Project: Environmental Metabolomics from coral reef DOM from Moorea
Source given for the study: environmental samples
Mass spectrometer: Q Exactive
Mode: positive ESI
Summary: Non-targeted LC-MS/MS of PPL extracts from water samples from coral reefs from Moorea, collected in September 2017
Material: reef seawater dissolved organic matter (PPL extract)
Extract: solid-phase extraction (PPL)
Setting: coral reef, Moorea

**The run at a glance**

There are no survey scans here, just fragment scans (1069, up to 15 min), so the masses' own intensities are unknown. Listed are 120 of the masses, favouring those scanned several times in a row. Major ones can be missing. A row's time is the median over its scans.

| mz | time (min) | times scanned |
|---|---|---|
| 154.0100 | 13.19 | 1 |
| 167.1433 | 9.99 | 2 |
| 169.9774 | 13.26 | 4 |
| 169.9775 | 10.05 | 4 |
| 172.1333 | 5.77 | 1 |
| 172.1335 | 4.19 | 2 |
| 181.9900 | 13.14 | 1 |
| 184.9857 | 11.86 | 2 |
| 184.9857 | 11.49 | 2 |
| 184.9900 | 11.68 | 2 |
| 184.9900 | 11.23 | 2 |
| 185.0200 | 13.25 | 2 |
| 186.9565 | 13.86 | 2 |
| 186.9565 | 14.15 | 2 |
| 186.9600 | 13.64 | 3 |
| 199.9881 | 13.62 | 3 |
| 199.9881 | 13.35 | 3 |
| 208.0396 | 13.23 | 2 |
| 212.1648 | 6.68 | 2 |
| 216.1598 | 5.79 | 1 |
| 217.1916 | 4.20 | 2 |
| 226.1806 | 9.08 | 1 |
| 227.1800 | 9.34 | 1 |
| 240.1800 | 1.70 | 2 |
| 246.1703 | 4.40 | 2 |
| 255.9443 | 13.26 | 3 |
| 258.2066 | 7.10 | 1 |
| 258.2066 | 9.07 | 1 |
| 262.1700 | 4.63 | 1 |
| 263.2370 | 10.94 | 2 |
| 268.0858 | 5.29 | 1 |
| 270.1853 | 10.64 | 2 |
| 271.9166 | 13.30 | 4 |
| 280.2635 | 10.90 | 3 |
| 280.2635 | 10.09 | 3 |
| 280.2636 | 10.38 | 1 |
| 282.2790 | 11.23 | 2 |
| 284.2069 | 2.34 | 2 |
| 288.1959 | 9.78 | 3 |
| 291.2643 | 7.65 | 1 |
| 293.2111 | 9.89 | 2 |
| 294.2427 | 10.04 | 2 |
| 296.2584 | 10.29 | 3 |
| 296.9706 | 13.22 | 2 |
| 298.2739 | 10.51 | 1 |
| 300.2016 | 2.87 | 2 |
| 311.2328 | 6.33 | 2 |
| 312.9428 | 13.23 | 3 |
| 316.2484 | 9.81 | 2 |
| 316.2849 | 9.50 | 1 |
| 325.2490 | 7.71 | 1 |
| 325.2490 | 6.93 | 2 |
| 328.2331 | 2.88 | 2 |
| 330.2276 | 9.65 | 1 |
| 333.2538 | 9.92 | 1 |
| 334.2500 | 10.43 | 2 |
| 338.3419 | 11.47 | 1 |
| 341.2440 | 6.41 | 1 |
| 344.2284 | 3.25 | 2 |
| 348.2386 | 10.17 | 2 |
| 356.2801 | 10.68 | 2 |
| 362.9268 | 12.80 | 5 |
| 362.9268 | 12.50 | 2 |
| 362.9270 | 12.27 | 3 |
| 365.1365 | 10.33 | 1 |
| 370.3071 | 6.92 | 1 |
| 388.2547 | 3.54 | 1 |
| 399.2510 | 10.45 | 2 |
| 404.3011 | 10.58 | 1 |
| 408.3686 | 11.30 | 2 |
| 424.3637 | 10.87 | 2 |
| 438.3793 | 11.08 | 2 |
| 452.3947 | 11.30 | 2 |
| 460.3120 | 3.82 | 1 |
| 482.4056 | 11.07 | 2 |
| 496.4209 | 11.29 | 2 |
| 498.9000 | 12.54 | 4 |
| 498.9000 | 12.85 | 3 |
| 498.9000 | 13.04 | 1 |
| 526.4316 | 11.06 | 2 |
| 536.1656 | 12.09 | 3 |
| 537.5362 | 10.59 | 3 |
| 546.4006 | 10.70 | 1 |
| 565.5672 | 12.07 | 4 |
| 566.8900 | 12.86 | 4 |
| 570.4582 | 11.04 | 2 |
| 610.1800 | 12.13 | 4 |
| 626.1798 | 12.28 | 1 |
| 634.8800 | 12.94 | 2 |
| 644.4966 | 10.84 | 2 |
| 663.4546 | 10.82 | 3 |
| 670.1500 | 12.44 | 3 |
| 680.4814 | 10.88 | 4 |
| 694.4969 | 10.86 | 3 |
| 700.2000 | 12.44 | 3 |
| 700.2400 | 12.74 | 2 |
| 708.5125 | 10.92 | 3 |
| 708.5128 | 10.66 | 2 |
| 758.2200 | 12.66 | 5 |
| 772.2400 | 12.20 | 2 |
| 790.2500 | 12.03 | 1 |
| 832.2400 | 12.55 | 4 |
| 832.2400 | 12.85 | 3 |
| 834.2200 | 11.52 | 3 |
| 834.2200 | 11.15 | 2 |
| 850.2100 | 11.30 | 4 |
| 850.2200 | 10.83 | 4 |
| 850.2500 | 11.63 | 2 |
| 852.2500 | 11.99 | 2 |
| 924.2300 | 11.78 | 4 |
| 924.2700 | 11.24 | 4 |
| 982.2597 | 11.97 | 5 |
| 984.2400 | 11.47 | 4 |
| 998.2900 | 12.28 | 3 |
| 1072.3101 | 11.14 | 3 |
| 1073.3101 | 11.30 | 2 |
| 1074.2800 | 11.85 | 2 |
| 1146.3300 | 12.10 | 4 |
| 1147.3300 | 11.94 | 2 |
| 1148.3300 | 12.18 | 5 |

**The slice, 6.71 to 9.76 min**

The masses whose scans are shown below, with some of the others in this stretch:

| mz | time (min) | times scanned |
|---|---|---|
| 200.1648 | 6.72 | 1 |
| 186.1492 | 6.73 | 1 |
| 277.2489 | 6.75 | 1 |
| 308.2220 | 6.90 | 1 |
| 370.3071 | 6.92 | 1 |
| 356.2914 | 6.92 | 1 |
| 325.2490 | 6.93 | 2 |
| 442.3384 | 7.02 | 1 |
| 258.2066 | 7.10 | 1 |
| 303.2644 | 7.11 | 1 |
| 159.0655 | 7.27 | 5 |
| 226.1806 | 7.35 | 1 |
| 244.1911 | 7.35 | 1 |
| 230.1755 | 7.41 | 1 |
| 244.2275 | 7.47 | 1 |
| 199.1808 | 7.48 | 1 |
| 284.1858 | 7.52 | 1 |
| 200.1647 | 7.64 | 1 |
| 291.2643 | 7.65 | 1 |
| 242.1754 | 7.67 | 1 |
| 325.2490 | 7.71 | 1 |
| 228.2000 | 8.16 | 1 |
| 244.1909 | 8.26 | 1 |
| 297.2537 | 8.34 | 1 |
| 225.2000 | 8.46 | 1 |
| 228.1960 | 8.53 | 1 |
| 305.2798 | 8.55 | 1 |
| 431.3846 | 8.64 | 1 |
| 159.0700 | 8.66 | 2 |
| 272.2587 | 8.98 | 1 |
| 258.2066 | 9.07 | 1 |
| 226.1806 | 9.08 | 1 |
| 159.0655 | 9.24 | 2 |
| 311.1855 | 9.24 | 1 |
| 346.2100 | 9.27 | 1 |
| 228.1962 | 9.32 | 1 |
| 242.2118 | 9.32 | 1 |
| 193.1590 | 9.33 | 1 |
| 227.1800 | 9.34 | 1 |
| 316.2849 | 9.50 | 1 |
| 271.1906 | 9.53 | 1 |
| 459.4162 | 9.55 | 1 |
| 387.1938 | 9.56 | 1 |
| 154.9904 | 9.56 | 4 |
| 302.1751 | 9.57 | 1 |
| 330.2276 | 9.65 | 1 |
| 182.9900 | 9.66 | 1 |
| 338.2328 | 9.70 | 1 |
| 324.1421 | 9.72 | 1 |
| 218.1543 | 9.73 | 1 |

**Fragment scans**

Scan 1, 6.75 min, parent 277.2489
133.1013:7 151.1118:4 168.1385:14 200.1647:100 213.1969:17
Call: Formula candidates: C14H33N2O3+, score 0.37.

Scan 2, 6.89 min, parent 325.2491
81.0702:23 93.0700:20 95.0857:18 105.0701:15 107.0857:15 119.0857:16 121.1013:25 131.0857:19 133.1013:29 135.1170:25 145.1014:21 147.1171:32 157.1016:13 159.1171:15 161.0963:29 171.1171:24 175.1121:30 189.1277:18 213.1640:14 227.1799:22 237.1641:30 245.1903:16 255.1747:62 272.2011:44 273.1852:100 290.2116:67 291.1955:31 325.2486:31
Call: Ion C18H33N2O3+, likely [M+H]+ of C18H32N2O3; structure open. This scan alone may not settle the call. (p = 0.79).
Fragment ions: 81.0702 C6H9+ | 93.0700 C7H9+ | 95.0857 C7H11+ | 105.0701 C8H9+ | 107.0857 C8H11+ | 119.0857 C9H11+ | 121.1013 C9H13+ | 131.0857 C10H11+ | 133.1013 C10H13+ | 135.1170 C10H15+ | 145.1014 C11H13+ | 147.1171 C11H15+ | 157.1016 C12H13+ | 159.1171 C12H15+ | 161.0963 C11H13O+ | 171.1171 C13H15+ | 175.1121 C12H15O+ | 213.1640 C16H21+ | 227.1799 C17H23+ | 245.1903 C17H25O+ | 272.2011 C18H26NO+ (loss of 2 H2O + NH3) | 290.2116 C18H28NO2+ (loss of H2O + NH3) | 325.2486 C18H33N2O3+ precursor

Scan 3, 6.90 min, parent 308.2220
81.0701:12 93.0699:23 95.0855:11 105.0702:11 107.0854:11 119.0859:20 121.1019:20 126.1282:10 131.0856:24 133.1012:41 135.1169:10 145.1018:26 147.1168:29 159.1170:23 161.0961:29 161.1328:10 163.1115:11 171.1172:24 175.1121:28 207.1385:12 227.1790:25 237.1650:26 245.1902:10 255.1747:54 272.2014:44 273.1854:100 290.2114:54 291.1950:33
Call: Appears at about the same time as scan 2, and the two masses fit one molecule, C18H32N2O3, as [M+H]+ there and [M+H-NH3]+ here. The ion is then C18H30NO3+.
Fragment ions: 81.0701 C6H9+ | 93.0699 C7H9+ | 95.0855 C7H11+ | 105.0702 C8H9+ | 107.0854 C8H11+ | 119.0859 C9H11+ | 121.1019 C9H13+ | 126.1282 C8H16N+ | 131.0856 C10H11+ | 133.1012 C10H13+ | 135.1169 C10H15+ | 145.1018 C11H13+ | 147.1168 C11H15+ | 159.1170 C12H15+ | 161.0961 C11H13O+ | 161.1328 C12H17+ | 163.1115 C11H15O+ | 175.1121 C12H15O+ | 207.1385 C13H19O2+ | 227.1790 C17H23+ | 237.1650 C18H21+ | 245.1902 C17H25O+ (loss of CH5NO2) | 255.1747 C18H23O+ (loss of 2 H2O + NH3) | 272.2014 C18H26NO+ (loss of 2 H2O) | 273.1854 C18H25O2+ (loss of H2O + NH3) | 290.2114 C18H28NO2+ (loss of H2O) | 291.1950 C18H27O3+ (loss of NH3)

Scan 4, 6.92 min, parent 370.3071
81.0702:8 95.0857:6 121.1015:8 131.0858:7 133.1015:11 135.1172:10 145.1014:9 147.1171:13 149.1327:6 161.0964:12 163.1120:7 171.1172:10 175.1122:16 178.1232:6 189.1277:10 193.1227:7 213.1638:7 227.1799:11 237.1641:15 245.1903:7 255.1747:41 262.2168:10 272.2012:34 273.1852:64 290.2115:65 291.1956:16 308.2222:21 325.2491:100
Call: Precursor loses C2H7N to 325.2491. By mass alone: 163.1120 C11H15O+, 149.1327 C11H17+, 147.1171 C11H15+, 145.1014 C11H13+, 135.1172 C10H15+, 133.1015 C10H13+, 131.0858 C10H11+, 121.1015 C9H13+, 95.0857 C7H11+, 81.0702 C6H9+.

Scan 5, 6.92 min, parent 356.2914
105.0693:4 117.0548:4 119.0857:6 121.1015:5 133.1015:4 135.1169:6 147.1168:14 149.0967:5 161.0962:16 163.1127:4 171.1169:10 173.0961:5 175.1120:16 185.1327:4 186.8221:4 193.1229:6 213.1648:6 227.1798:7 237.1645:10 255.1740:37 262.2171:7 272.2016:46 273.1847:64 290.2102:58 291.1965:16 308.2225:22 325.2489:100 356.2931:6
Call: Precursor loses CH5N to 325.2489. By mass alone: 149.0967 C10H13O+, 147.1168 C11H15+, 135.1169 C10H15+, 121.1015 C9H13+, 119.0857 C9H11+.

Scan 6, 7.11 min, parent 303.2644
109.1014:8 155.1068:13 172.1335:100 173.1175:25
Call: Formula candidates: C16H35N2O3+, score 0.83. Top candidate: [M+H]+ of C16H34N2O3. If C16H35N2O3+: assigned product ions: 173.1175 C9H17O3+, 172.1335 C9H18NO2+, 155.1068 C9H15O2+, 109.1014 C8H13+.

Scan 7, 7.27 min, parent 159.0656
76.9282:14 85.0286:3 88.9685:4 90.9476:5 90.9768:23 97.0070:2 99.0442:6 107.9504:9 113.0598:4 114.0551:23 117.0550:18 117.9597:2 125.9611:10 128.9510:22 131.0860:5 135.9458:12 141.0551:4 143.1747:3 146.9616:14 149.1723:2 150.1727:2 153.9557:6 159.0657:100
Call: Composition C7H11O4+; not identified further. This scan alone may not settle the call.

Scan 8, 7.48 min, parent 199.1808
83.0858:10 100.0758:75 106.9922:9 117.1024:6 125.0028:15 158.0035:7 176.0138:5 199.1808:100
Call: Ion C11H23N2O+, likely [M+H]+ of C11H22N2O; structure open. (p = 0.77).
Fragment ions: 83.0858 C6H11+ | 100.0758 C5H10NO+ (loss of C6H13N) | 117.1024 C5H13N2O+ (loss of C6H10) | 199.1808 C11H23N2O+ precursor

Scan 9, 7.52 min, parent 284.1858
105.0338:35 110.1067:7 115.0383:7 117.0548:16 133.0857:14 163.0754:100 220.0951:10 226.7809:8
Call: Best ion formula, uncertain: C15H26NO4+.

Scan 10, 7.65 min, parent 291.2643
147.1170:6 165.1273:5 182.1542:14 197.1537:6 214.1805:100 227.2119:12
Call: Formula candidates: C15H35N2O3+, score 0.16.

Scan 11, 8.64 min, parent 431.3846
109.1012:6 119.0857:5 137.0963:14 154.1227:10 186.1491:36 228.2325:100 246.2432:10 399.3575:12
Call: Ion C24H51N2O4+, likely [M+H]+ of C24H50N2O4; structure open. (p = 0.85).
Fragment ions: 109.1012 C8H13+ | 119.0857 C9H11+ | 137.0963 C9H13O+ | 154.1227 C9H16NO+ | 186.1491 C10H20NO2+ | 228.2325 C14H30NO+ | 246.2432 C14H32NO2+ | 399.3575 C23H47N2O3+ (loss of CH4O)

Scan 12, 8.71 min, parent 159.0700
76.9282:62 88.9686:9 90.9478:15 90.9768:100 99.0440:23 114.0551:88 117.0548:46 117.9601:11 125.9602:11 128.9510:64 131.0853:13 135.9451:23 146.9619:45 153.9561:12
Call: Reads as inorganic or metal-containing ion. This scan alone may not settle the call. (p = 0.78)

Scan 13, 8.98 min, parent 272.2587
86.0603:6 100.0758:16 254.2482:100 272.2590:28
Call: Ion C16H34NO2+, likely [M+H]+ of C16H33NO2; structure open. (p = 0.81).
Fragment ions: 86.0603 C4H8NO+ | 100.0758 C5H10NO+ | 254.2482 C16H32NO+ (loss of H2O) | 272.2590 C16H34NO2+ precursor
Structure candidates for C16H33NO2 [M+H]+, most likely first: CCCCCCCCCCCCN1CCOC(O)C1 (in silico), p=0.11 | something else, p=0.89

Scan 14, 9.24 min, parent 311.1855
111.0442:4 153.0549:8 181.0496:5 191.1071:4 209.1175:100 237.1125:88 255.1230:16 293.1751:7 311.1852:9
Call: Ion C17H27O5+, likely [M+H]+ of C17H26O5; structure open. (p = 0.83).
Fragment ions: 111.0442 C6H7O2+ | 153.0549 C8H9O3+ | 181.0496 C9H9O4+ | 191.1071 C12H15O2+ | 209.1175 C12H17O3+ | 237.1125 C13H17O4+ (loss of C4H10O) | 255.1230 C13H19O5+ (loss of C4H8) | 293.1751 C17H25O4+ (loss of H2O) | 311.1852 C17H27O5+ precursor

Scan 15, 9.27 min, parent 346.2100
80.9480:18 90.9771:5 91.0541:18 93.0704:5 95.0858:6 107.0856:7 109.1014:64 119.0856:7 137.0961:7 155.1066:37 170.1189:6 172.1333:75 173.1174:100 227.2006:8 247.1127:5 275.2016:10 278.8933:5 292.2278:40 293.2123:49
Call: Best ion formula, uncertain: C21H29O4+. What was isolated is the M+1 isotope of that ion. (p = 0.59)

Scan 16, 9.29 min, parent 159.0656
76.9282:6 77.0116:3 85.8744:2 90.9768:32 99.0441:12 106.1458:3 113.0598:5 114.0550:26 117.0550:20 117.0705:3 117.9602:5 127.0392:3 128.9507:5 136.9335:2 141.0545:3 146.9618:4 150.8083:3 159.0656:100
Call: Best ion formula, uncertain: C7H11O4+.

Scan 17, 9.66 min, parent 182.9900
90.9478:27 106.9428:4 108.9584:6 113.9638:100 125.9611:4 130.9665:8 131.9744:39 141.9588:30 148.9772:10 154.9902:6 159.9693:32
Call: Reads as inorganic or metal-containing ion. (p = 0.80)

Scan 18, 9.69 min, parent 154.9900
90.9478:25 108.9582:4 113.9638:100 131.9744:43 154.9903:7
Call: Reads as inorganic or metal-containing ion. (p = 0.80)

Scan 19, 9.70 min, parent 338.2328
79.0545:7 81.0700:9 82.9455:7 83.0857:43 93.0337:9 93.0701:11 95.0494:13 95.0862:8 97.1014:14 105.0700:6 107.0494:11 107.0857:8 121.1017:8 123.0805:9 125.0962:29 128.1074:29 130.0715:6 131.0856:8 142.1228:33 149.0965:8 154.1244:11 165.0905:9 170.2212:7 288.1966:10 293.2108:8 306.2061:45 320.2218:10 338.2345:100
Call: Composition C19H32NO4+; not identified further. (p = 0.98).
Fragment ions: 79.0545 C6H7+ | 81.0700 C6H9+ | 83.0857 C6H11+ | 93.0337 C6H5O+ | 93.0701 C7H9+ | 95.0494 C6H7O+ | 95.0862 C7H11+ | 97.1014 C7H13+ | 105.0700 C8H9+ | 107.0494 C7H7O+ | 107.0857 C8H11+ | 121.1017 C9H13+ | 123.0805 C8H11O+ | 125.0962 C8H13O+ | 128.1074 C7H14NO+ | 131.0856 C10H11+ | 142.1228 C8H16NO+ | 149.0965 C10H13O+ | 165.0905 C10H13O2+ | 288.1966 C18H26NO2+ | 293.2108 C18H29O3+ (loss of CH3NO) | 306.2061 C18H28NO3+ (loss of CH4O) | 320.2218 C19H30NO3+ (loss of H2O) | 338.2345 C19H32NO4+ precursor

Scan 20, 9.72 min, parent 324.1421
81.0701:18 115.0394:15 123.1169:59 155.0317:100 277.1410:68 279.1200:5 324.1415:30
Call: Ion C14H23NNaO6+, likely [M+Na]+ of C14H23NO6; structure open. (p = 0.97). Likely class: Fatty Acyls.
Fragment ions: 81.0701 C6H9+ | 115.0394 C5H7O3+ | 123.1169 C9H15+ | 155.0317 C5H8NaO4+ | 279.1200 C13H20NaO5+ (loss of CH3NO) | 324.1415 C14H23NNaO6+ precursor

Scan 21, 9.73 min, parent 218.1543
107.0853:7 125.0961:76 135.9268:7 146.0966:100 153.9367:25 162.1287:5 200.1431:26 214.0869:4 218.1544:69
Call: Composition C14H20NO+; not identified further. (p = 0.97).
Fragment ions: 107.0853 C8H11+ | 125.0961 C8H13O+ (loss of C6H7N) | 146.0966 C10H12N+ (loss of C4H8O) | 162.1287 C11H16N+ (loss of C3H4O) | 200.1431 C14H18N+ (loss of H2O) | 218.1544 C14H20NO+ precursor

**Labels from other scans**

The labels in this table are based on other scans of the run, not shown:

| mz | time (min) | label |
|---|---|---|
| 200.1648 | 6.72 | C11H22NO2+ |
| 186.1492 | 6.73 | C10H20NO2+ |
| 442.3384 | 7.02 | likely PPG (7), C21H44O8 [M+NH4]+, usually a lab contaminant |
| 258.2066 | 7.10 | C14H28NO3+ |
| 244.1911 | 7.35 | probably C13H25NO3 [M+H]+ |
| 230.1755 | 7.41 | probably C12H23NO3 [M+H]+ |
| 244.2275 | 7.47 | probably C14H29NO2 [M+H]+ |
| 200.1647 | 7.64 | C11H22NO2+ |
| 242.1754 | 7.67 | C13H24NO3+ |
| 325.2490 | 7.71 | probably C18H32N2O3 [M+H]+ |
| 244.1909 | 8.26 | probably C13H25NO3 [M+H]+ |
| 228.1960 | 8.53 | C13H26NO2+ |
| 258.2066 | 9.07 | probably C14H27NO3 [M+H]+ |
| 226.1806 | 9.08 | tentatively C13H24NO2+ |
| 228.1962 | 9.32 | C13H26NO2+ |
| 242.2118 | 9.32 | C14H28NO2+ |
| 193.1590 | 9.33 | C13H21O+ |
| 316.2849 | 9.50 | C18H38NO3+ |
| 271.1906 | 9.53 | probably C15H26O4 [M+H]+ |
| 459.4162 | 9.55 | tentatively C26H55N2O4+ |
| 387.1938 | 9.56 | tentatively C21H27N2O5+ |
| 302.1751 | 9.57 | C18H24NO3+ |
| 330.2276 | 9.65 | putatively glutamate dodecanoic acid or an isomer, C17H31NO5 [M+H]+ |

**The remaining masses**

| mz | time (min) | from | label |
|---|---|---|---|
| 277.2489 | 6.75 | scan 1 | not assigned |
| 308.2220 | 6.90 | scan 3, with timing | probably [M+H-NH3]+ of the molecule that gives 325.2490 (C18H32N2O3) |
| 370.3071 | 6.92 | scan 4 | not assigned |
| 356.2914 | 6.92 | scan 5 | not assigned |
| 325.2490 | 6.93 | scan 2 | probably C18H32N2O3 [M+H]+ |
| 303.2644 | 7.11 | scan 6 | not assigned |
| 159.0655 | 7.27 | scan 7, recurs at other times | probably C7H11O4+ (perhaps background, or a peak's tail) |
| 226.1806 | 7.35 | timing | probably [M+H-H2O]+ of the molecule that gives 244.1911 (C13H25NO3) |
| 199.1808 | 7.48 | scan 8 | probably C11H22N2O [M+H]+ |
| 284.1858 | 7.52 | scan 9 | tentatively C15H26NO4+ |
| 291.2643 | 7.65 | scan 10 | not assigned |
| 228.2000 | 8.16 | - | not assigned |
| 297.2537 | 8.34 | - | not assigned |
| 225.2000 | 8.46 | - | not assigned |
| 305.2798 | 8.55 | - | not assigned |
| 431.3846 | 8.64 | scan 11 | probably C24H50N2O4 [M+H]+ |
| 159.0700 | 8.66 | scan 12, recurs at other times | probably an inorganic or metal-containing ion (perhaps background, or a peak's tail) |
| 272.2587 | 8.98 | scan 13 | probably C16H33NO2 [M+H]+ |
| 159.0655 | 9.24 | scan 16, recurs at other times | tentatively C7H11O4+ (perhaps background, or a peak's tail) |
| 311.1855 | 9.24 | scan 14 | probably C17H26O5 [M+H]+ |
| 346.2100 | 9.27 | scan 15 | perhaps an isotope peak of C21H29O4+ |
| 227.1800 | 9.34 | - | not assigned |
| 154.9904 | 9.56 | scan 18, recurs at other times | probably an inorganic or metal-containing ion (perhaps background, or a peak's tail) |
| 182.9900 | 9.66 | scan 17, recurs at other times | probably an inorganic or metal-containing ion (perhaps background, or a peak's tail) |
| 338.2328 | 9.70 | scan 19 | C19H32NO4+ |
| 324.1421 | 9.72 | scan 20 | probably C14H23NO6 [M+Na]+ |
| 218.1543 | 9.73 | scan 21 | C14H20NO+ |

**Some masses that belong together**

- At 6.93 min, 2 masses probably come from one molecule, C18H32N2O3: 325.2490 [M+H]+ and 308.2220 [M+H-NH3]+.
- At 7.35 min, 2 masses probably come from one molecule, C13H25NO3: 244.1911 [M+H]+ and 226.1806 [M+H-H2O]+.